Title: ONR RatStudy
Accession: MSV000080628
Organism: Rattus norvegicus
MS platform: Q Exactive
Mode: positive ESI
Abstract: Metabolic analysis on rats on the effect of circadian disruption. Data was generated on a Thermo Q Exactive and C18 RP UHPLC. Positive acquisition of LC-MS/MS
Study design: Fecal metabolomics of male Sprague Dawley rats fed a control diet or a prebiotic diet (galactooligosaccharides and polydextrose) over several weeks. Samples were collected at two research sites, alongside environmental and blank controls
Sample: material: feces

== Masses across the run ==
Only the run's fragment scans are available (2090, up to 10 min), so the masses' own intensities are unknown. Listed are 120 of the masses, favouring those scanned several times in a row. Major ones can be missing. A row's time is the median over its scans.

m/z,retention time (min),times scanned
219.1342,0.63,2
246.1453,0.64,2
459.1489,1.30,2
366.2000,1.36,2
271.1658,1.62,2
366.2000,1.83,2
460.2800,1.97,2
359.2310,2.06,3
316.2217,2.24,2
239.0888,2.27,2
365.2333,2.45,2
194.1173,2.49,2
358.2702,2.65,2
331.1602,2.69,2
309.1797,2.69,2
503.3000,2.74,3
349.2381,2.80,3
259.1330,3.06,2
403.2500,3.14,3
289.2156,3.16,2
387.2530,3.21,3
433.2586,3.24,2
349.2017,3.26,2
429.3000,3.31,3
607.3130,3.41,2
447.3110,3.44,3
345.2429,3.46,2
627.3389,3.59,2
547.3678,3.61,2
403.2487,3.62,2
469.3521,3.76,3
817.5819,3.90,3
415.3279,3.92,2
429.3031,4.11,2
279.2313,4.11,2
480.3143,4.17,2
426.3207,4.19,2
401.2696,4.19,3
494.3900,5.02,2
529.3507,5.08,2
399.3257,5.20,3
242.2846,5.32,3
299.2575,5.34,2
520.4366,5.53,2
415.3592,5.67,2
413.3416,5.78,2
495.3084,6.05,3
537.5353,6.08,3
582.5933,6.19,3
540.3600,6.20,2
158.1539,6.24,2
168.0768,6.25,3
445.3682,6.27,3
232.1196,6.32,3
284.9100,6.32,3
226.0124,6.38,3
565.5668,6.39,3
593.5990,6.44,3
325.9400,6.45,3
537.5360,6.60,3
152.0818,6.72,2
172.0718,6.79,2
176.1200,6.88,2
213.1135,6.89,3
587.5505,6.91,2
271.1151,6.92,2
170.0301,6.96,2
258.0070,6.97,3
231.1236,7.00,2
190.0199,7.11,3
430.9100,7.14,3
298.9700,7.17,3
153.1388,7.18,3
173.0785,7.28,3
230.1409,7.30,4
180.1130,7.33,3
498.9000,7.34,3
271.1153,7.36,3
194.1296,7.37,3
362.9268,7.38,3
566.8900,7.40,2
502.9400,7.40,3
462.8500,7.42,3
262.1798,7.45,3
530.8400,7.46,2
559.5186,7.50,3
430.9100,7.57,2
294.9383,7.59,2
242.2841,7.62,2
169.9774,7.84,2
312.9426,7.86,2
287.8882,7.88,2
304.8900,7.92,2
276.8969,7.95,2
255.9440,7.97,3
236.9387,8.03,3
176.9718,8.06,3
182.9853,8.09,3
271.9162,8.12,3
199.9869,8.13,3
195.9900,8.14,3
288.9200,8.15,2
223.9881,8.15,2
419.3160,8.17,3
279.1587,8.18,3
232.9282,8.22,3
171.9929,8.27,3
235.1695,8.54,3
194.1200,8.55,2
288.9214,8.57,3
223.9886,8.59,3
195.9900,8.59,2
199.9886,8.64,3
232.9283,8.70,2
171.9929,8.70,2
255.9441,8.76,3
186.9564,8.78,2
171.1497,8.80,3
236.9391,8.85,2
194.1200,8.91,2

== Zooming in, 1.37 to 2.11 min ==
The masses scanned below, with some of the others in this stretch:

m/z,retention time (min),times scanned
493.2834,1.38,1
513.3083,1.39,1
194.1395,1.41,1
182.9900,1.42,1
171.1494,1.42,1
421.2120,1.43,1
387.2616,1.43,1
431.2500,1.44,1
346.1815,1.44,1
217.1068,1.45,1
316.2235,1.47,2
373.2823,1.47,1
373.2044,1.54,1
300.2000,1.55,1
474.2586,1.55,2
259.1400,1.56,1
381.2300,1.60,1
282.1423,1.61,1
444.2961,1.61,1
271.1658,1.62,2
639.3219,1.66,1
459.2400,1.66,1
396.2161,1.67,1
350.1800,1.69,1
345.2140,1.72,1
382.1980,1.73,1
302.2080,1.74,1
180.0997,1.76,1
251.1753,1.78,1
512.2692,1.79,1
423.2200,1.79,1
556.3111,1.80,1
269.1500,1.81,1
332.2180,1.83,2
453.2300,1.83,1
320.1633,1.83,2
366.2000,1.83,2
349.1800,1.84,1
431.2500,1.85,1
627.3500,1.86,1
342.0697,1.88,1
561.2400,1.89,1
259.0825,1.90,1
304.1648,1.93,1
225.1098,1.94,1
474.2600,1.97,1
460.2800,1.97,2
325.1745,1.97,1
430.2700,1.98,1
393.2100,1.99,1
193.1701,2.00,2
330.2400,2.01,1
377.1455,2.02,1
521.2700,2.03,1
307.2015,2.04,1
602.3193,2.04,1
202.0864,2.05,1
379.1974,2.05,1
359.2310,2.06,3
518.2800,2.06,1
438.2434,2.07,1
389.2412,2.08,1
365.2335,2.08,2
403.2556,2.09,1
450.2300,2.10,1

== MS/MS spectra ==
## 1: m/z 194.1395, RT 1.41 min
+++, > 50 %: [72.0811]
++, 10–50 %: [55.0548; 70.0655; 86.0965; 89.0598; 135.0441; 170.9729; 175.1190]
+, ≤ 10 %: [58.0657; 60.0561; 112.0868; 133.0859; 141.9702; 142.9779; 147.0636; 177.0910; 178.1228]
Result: Best ion formula, uncertain: C8H20NO4+. The call may need more than this one scan. Confidence 0.57.
Structure candidates for C8H19NO4 [M+H]+, most likely first: 2-[2-(2-hydroxyethoxy)ethyl-(2-hydroxyethyl)amino]ethanol, OCCOCCN(CCO)CCO 0.09; 2-[2-[2-(2-hydroxyethoxy)ethylamino]ethoxy]ethanol, OCCOCCNCCOCCO 0.04; other 0.87
Fragment ions: 55.0548 = C4H7+; 58.0657 = C3H8N+; 70.0655 = C4H8N+; 72.0811 = C4H10N+; 86.0965 = C5H12N+; 89.0598 = C4H9O2+; 133.0859 = C6H13O3+ (loss of C2H7NO)

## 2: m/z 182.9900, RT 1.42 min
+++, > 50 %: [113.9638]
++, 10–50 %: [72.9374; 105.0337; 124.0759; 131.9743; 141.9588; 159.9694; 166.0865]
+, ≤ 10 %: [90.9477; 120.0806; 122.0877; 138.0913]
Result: Likely inorganic or metal-containing ion. Confidence 0.80.

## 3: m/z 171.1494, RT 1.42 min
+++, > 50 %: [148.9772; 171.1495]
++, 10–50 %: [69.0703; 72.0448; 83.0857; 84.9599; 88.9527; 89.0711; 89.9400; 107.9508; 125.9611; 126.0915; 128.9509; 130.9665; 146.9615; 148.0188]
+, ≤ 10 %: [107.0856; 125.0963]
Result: Best ion formula, uncertain: C9H19N2O+. Some main peaks are unassigned, so the spectrum may be mixed.

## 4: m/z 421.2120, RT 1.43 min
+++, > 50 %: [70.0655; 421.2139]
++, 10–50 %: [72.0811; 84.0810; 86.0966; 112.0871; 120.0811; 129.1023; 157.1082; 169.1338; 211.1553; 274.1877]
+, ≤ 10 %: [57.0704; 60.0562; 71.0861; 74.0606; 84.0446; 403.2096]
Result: Low-mass fragments fit 157.1082 C6H13N4O+, 120.0811 C8H10N+, 86.0966 C5H12N+, 84.0810 C5H10N+, 84.0446 C4H6NO+, 74.0606 C3H8NO+, 72.0811 C4H10N+, 71.0861 C5H11+, 70.0655 C4H8N+, 57.0704 C4H9+. Often a marker: 120.0811 (phenylalanine immonium), 86.0966 (leucine or isoleucine immonium), 84.0810 (lysine or pipecolate immonium); isomers are possible. Candidate ion formulas, none certain: C17H33N4O6S+, score 0.09. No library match.

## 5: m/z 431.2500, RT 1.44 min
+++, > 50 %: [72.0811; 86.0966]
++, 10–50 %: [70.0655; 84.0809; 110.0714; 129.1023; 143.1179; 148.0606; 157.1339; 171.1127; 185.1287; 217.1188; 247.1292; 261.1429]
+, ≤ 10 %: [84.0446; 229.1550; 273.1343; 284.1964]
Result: C19H35N4O7+; most likely C19H34N4O7 as [M+H]+. No structure assigned. Confidence 0.88.
Fragment ions: 70.0655 = C4H8N+; 72.0811 = C4H10N+; 84.0446 = C4H6NO+; 84.0809 = C5H10N+; 86.0966 = C5H12N+; 110.0714 = C5H8N3+; 129.1023 = C6H13N2O+; 143.1179 = C7H15N2O+; 148.0606 = C5H10NO4+; 157.1339 = C8H17N2O+; 171.1127 = C8H15N2O2+; 185.1287 = C9H17N2O2+; 217.1188 = C9H17N2O4+; 229.1550 = C11H21N2O3+; 247.1292 = C10H19N2O5+; 273.1343 = C13H21O6+; 284.1964 = C14H26N3O3+

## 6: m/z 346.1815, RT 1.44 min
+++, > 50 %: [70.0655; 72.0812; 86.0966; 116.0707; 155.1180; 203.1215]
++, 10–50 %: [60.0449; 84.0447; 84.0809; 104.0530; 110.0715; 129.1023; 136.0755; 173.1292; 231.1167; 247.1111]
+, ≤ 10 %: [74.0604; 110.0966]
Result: [M+H]+ of C15H27N3O4S; a weak lead is Val-Met-Pro, CSCCC(NC(=O)C(N)C(C)C)C(=O)N1CCCC1C(=O)O or something close to it. Confidence 0.52. Class: Carboxylic acids and derivatives.
Structure candidates for C15H27N3O4S [M+H]+, most likely first: Val-Met-Pro, CSCCC(NC(=O)C(N)C(C)C)C(=O)N1CCCC1C(=O)O 0.41; other 0.59
Fragment ions: 60.0449 = C2H6NO+; 70.0655 = C4H8N+; 72.0812 = C4H10N+; 74.0604 = C3H8NO+; 84.0447 = C4H6NO+; 84.0809 = C5H10N+; 86.0966 = C5H12N+; 104.0530 = C4H10NS+; 110.0715 = C5H8N3+; 110.0966 = C7H12N+; 116.0707 = C5H10NO2+; 129.1023 = C6H13N2O+; 136.0755 = C8H10NO+; 155.1180 = C8H15N2O+; 173.1292 = C8H17N2O2+; 203.1215 = C9H19N2OS+; 231.1167 = C10H19N2O2S+; 247.1111 = C10H19N2O3S+ (loss of C5H9NO)

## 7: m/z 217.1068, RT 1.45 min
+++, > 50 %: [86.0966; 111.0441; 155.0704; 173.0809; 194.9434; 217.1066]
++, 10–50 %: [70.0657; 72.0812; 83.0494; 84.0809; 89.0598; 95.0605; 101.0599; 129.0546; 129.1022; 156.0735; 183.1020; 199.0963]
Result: Precursor loses H2O to 199.0963. Low-mass fragments fit 101.0599 C5H9O2+, 95.0605 C5H7N2+, 89.0598 C4H9O2+, 86.0966 C5H12N+, 84.0809 C5H10N+, 83.0494 C5H7O+, 72.0812 C4H10N+, 70.0657 C4H8N+. Often a marker: 89.0598 (polyethylene glycol unit), 86.0966 (leucine or isoleucine immonium), 84.0809 (lysine or pipecolate immonium); isomers are possible. Formula: undetermined. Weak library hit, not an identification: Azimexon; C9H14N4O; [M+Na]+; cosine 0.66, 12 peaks.

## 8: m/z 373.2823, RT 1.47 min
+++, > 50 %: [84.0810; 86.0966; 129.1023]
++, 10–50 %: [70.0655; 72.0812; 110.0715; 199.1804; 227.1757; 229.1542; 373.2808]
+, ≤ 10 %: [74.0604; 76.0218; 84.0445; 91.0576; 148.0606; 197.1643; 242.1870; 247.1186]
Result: C18H37N4O4+; most likely C18H36N4O4 as [M+H]+. No structure assigned. Confidence 0.97. Class: Polypeptides.
Structure candidates for C18H36N4O4 [M+H]+, most likely first: Lys-Leu-Leu, CC(C)CC(NC(=O)C(CC(C)C)NC(=O)C(N)CCCCN)C(=O)O 0.08; Lys-Leu-Ile, CCC(C)C(NC(=O)C(CC(C)C)NC(=O)C(N)CCCCN)C(=O)O 0.04; Lys-Ile-Leu, CCC(C)C(NC(=O)C(N)CCCCN)C(=O)NC(CC(C)C)C(=O)O 0.04; Lys-Ile-Ile, CCC(C)C(NC(=O)C(NC(=O)C(N)CCCCN)C(C)CC)C(=O)O 0.04; other 0.80
Fragment ions: 70.0655 = C4H8N+; 72.0812 = C4H10N+; 74.0604 = C3H8NO+; 84.0445 = C4H6NO+; 84.0810 = C5H10N+; 86.0966 = C5H12N+; 110.0715 = C5H8N3+; 129.1023 = C6H13N2O+; 148.0606 = C5H10NO4+; 197.1643 = C11H21N2O+; 199.1804 = C11H23N2O+; 227.1757 = C12H23N2O2+; 229.1542 = C11H21N2O3+; 242.1870 = C12H24N3O2+; 373.2808 = C18H37N4O4+ (precursor)

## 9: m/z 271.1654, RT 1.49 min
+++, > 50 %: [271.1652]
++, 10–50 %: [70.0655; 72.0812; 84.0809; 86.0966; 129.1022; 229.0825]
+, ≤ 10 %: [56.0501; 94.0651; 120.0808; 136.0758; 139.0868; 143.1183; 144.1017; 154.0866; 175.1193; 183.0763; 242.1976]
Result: Low-mass fragments fit 154.0866 C8H12NO2+, 143.1183 C7H15N2O+, 139.0868 C7H11N2O+, 120.0808 C8H10N+, 94.0651 C6H8N+, 86.0966 C5H12N+, 84.0809 C5H10N+, 72.0812 C4H10N+, 70.0655 C4H8N+, 56.0501 C3H6N+. Often a marker: 86.0966 (leucine or isoleucine immonium), 84.0809 (lysine or pipecolate immonium), 70.0655 (proline immonium); isomers are possible. Formula: undetermined. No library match.

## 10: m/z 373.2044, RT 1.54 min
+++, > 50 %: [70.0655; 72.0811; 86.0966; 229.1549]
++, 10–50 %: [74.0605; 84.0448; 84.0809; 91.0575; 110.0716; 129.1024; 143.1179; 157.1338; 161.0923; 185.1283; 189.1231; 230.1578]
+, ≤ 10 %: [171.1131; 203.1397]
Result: Low-mass fragments fit 161.0923 C6H13N2O3+, 157.1338 C8H17N2O+, 86.0966 C5H12N+, 84.0809 C5H10N+, 84.0448 C4H6NO+, 74.0605 C3H8NO+, 72.0811 C4H10N+, 70.0655 C4H8N+. Often a marker: 86.0966 (leucine or isoleucine immonium), 84.0809 (lysine or pipecolate immonium), 70.0655 (proline immonium); isomers are possible. Formula: undetermined. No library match.

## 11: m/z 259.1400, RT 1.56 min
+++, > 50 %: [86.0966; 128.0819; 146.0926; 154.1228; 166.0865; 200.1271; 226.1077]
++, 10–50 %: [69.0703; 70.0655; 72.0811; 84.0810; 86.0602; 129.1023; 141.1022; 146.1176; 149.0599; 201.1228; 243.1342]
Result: Low-mass fragments fit 128.0819 C5H10N3O+, 86.0966 C5H12N+, 86.0602 C4H8NO+, 84.0810 C5H10N+, 72.0811 C4H10N+, 70.0655 C4H8N+. Often a marker: 86.0966 (leucine or isoleucine immonium), 84.0810 (lysine or pipecolate immonium), 70.0655 (proline immonium); isomers are possible. Candidate ion formulas, none certain: C10H19N4O4+, score 0.25. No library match.

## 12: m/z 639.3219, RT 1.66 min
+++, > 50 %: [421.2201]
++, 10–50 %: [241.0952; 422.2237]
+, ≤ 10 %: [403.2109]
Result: C26H51N6O8S2+; most likely C13H25N3O4S as [2M+H]+. No structure assigned. This ion alone may not settle the call. Confidence 0.80.
Fragment ions: 421.2201 = C19H37N2O4S2+

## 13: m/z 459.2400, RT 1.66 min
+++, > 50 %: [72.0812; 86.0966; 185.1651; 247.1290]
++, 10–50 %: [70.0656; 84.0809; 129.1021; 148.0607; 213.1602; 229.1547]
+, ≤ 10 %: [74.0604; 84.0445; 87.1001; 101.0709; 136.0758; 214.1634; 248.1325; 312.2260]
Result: Low-mass fragments fit 101.0709 C4H9N2O+, 86.0966 C5H12N+, 84.0809 C5H10N+, 84.0445 C4H6NO+, 74.0604 C3H8NO+, 72.0812 C4H10N+, 70.0656 C4H8N+. Often a marker: 86.0966 (leucine or isoleucine immonium), 70.0656 (proline immonium); isomers are possible. Formula: undetermined. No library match.

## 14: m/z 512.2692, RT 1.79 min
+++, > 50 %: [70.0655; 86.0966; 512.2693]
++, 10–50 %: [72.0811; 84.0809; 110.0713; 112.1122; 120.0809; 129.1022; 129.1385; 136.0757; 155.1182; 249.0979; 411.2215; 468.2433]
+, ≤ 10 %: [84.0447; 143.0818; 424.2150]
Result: Low-mass fragments fit 155.1182 C8H15N2O+, 143.0818 C6H11N2O2+, 129.1385 C7H17N2+, 120.0809 C8H10N+, 112.1122 C7H14N+, 110.0713 C5H8N3+, 86.0966 C5H12N+, 84.0809 C5H10N+, 84.0447 C4H6NO+, 72.0811 C4H10N+, 70.0655 C4H8N+. Often a marker: 110.0713 (histidine immonium), 86.0966 (leucine or isoleucine immonium), 84.0809 (lysine or pipecolate immonium); isomers are possible. Formula: undetermined. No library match.

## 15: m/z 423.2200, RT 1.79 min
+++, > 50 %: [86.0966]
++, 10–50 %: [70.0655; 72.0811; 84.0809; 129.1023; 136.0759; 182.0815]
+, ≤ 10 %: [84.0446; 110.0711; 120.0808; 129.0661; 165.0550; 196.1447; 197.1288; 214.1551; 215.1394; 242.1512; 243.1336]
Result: Best ion formula, uncertain: C18H32N4NaO6+. This ion alone may not settle the call. Confidence 0.54.
Fragment ions: 70.0655 = C4H8N+; 72.0811 = C4H10N+; 84.0446 = C4H6NO+; 84.0809 = C5H10N+; 86.0966 = C5H12N+; 110.0711 = C5H8N3+; 120.0808 = C8H10N+; 129.0661 = C5H9N2O2+; 129.1023 = C6H13N2O+; 136.0759 = C8H10NO+; 165.0550 = C9H9O3+; 182.0815 = C9H12NO3+; 196.1447 = C10H18N3O+; 197.1288 = C10H17N2O2+; 214.1551 = C10H20N3O2+; 215.1394 = C10H19N2O3+; 243.1336 = C11H19N2O4+

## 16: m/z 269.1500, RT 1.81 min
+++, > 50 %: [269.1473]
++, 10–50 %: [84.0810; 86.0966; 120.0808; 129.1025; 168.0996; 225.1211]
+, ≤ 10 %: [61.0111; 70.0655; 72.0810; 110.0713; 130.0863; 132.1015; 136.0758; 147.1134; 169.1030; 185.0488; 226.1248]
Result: Low-mass fragments fit 129.1025 C6H13N2O+, 120.0808 C8H10N+, 110.0713 C5H8N3+, 86.0966 C5H12N+, 84.0810 C5H10N+, 72.0810 C4H10N+, 70.0655 C4H8N+. Often a marker: 120.0808 (phenylalanine immonium), 110.0713 (histidine immonium), 86.0966 (leucine or isoleucine immonium); isomers are possible. Formula: undetermined. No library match.

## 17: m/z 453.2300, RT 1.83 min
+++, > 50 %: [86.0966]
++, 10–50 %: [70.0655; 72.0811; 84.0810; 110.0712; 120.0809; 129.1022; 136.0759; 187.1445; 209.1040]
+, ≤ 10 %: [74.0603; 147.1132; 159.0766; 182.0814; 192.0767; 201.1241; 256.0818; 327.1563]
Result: Best ion formula, uncertain: C19H34N4NaO7+. This ion alone may not settle the call. Confidence 0.63.
Fragment ions: 70.0655 = C4H8N+; 72.0811 = C4H10N+; 74.0603 = C3H8NO+; 84.0810 = C5H10N+; 86.0966 = C5H12N+; 110.0712 = C5H8N3+; 120.0809 = C8H10N+; 129.1022 = C6H13N2O+; 136.0759 = C8H10NO+; 147.1132 = C6H15N2O2+; 159.0766 = C6H11N2O3+; 182.0814 = C9H12NO3+; 187.1445 = C9H19N2O2+; 192.0767 = C9H10N3O2+; 256.0818 = C11H14NO6+

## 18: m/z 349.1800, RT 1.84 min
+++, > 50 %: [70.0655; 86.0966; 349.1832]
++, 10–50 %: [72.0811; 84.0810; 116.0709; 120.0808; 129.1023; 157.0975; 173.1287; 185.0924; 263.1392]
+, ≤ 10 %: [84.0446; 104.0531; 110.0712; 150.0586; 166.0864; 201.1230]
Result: Low-mass fragments fit 157.0975 C7H13N2O2+, 120.0808 C8H10N+, 116.0709 C5H10NO2+, 110.0712 C5H8N3+, 86.0966 C5H12N+, 84.0810 C5H10N+, 84.0446 C4H6NO+, 72.0811 C4H10N+, 70.0655 C4H8N+. Often a marker: 120.0808 (phenylalanine immonium), 86.0966 (leucine or isoleucine immonium), 84.0810 (lysine or pipecolate immonium); isomers are possible. Candidate ion formulas, none certain: C15H29N2O5S+, score 0.15. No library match.

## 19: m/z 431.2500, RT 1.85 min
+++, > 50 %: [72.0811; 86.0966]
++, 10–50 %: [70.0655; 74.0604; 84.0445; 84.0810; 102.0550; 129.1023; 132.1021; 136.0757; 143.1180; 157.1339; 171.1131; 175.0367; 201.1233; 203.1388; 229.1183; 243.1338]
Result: [M+H]+ of C19H34N4O7; a weak lead is CCC(C)C(N)C(=O)NC(C)C(=O)NC(C(=O)NC(CCC(=O)O)C(=O)O)C(C)C or something close to it. Confidence 0.51.
Fragment ions: 70.0655 = C4H8N+; 72.0811 = C4H10N+; 74.0604 = C3H8NO+; 84.0445 = C4H6NO+; 84.0810 = C5H10N+; 86.0966 = C5H12N+; 102.0550 = C4H8NO2+; 129.1023 = C6H13N2O+; 132.1021 = C6H14NO2+; 136.0757 = C8H10NO+; 143.1180 = C7H15N2O+; 157.1339 = C8H17N2O+; 171.1131 = C8H15N2O2+; 201.1233 = C9H17N2O3+; 203.1388 = C9H19N2O3+; 229.1183 = C10H17N2O4+; 243.1338 = C11H19N2O4+

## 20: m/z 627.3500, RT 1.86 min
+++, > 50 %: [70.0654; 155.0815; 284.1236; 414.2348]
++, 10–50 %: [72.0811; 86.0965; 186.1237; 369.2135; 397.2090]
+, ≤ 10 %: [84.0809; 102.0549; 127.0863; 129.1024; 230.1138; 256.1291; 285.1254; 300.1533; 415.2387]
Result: Low-mass fragments fit 129.1024 C6H13N2O+, 102.0549 C4H8NO2+, 86.0965 C5H12N+, 84.0809 C5H10N+, 72.0811 C4H10N+, 70.0654 C4H8N+. Often a marker: 86.0965 (leucine or isoleucine immonium), 70.0654 (proline immonium); isomers are possible. Formula: undetermined. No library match.

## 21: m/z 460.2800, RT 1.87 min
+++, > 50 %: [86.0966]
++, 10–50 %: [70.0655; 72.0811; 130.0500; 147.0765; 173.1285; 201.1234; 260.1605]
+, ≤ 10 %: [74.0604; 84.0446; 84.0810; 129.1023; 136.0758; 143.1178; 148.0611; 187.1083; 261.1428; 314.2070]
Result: Low-mass fragments fit 147.0765 C5H11N2O3+, 130.0500 C5H8NO3+, 86.0966 C5H12N+, 84.0810 C5H10N+, 84.0446 C4H6NO+, 74.0604 C3H8NO+, 72.0811 C4H10N+, 70.0655 C4H8N+. Often a marker: 86.0966 (leucine or isoleucine immonium); isomers are possible. Candidate ion formulas, none certain: C25H38N3O5+, score 0.28. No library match.

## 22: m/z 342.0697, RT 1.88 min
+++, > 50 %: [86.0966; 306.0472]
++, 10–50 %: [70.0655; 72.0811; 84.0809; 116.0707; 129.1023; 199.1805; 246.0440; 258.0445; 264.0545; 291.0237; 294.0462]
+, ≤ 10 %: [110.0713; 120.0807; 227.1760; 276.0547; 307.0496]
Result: Low-mass fragments fit 120.0807 C8H10N+, 116.0707 C5H10NO2+, 110.0713 C5H8N3+, 86.0966 C5H12N+, 84.0809 C5H10N+, 72.0811 C4H10N+, 70.0655 C4H8N+. Often a marker: 86.0966 (leucine or isoleucine immonium), 70.0655 (proline immonium); isomers are possible. Formula: undetermined. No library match.

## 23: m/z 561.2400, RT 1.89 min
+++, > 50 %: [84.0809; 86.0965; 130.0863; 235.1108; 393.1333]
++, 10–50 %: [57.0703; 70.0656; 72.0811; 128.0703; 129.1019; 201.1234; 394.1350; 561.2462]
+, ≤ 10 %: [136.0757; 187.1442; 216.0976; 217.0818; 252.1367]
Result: Low-mass fragments fit 86.0965 C5H12N+, 84.0809 C5H10N+, 72.0811 C4H10N+, 70.0656 C4H8N+, 57.0703 C4H9+. Often a marker: 86.0965 (leucine or isoleucine immonium), 84.0809 (lysine or pipecolate immonium), 70.0656 (proline immonium); isomers are possible. Formula: undetermined. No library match.

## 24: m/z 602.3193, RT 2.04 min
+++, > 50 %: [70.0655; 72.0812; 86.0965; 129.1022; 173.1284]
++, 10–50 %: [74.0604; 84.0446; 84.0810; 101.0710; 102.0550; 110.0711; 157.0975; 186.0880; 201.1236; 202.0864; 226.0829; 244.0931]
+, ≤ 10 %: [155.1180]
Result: Low-mass fragments fit 157.0975 C7H13N2O2+, 110.0711 C5H8N3+, 102.0550 C4H8NO2+, 101.0710 C4H9N2O+, 86.0965 C5H12N+, 84.0810 C5H10N+, 84.0446 C4H6NO+, 74.0604 C3H8NO+, 72.0812 C4H10N+, 70.0655 C4H8N+. Often a marker: 86.0965 (leucine or isoleucine immonium), 84.0810 (lysine or pipecolate immonium), 84.0446 (glutamate or glutamine fragment); isomers are possible. Formula: undetermined. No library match.

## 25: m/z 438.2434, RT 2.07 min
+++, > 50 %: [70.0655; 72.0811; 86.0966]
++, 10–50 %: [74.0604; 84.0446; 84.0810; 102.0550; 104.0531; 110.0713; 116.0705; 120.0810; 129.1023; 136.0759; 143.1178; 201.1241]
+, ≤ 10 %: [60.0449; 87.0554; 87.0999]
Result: Low-mass fragments fit 136.0759 C8H10NO+, 120.0810 C8H10N+, 116.0705 C5H10NO2+, 110.0713 C5H8N3+, 102.0550 C4H8NO2+, 87.0554 C3H7N2O+, 86.0966 C5H12N+, 84.0810 C5H10N+, 84.0446 C4H6NO+, 74.0604 C3H8NO+, 72.0811 C4H10N+, 70.0655 C4H8N+, 60.0449 C2H6NO+. Often a marker: 136.0759 (tyrosine immonium), 120.0810 (phenylalanine immonium), 86.0966 (leucine or isoleucine immonium); isomers are possible. Formula: undetermined. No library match.

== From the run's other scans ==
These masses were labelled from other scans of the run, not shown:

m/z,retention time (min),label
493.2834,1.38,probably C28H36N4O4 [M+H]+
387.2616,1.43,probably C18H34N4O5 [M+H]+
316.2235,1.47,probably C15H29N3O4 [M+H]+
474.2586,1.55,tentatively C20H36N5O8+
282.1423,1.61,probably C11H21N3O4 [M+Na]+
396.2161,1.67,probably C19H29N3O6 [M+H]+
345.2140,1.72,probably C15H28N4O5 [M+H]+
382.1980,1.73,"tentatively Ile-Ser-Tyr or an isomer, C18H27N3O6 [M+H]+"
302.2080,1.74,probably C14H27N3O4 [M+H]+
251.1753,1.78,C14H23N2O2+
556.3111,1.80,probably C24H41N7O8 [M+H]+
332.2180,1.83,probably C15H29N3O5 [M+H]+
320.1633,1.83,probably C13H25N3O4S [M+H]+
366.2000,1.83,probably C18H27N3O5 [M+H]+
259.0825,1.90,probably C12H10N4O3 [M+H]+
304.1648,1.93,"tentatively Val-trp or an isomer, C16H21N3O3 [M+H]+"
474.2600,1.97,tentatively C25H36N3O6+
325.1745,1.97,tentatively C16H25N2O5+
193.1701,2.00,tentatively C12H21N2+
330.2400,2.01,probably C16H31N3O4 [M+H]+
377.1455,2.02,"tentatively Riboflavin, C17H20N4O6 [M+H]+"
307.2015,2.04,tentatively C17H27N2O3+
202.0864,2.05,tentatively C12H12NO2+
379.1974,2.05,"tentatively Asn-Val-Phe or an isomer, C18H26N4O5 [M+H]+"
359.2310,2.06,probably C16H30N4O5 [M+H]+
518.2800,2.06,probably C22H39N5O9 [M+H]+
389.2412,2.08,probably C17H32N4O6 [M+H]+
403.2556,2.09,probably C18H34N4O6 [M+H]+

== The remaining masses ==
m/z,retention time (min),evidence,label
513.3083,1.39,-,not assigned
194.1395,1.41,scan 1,tentatively C8H20NO4+
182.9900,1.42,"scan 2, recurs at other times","probably an inorganic or metal-containing ion (perhaps background, or a peak's tail)"
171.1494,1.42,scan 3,tentatively C9H19N2O+ (the spectrum may be mixed)
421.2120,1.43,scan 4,not assigned
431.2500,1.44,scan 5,probably C19H34N4O7 [M+H]+
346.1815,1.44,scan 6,"tentatively Val-Met-Pro or an isomer, C15H27N3O4S [M+H]+"
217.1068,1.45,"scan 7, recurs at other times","not assigned (perhaps background, or a peak's tail)"
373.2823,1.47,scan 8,probably C18H36N4O4 [M+H]+
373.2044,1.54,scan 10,not assigned
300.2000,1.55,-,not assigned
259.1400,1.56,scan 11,not assigned
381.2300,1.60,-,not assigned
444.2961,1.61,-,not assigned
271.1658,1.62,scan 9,not assigned
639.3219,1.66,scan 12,probably C13H25N3O4S [2M+H]+
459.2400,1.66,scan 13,not assigned
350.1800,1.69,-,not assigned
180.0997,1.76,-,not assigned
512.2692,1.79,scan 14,not assigned
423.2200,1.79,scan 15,tentatively C18H32N4NaO6+
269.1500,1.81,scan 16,not assigned
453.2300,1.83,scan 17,tentatively C19H34N4NaO7+
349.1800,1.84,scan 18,not assigned
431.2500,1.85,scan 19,"tentatively CCC(C)C(N)C(=O)NC(C)C(=O)NC(C(=O)NC(CCC(=O)O)C(=O)O)C(C)C or an isomer, C19H34N4O7 [M+H]+"
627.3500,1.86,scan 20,not assigned
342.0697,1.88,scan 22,not assigned
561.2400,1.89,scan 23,not assigned
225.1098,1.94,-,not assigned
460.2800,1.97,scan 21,not assigned
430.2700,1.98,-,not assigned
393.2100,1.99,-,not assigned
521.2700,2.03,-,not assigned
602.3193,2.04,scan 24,not assigned
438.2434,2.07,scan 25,not assigned
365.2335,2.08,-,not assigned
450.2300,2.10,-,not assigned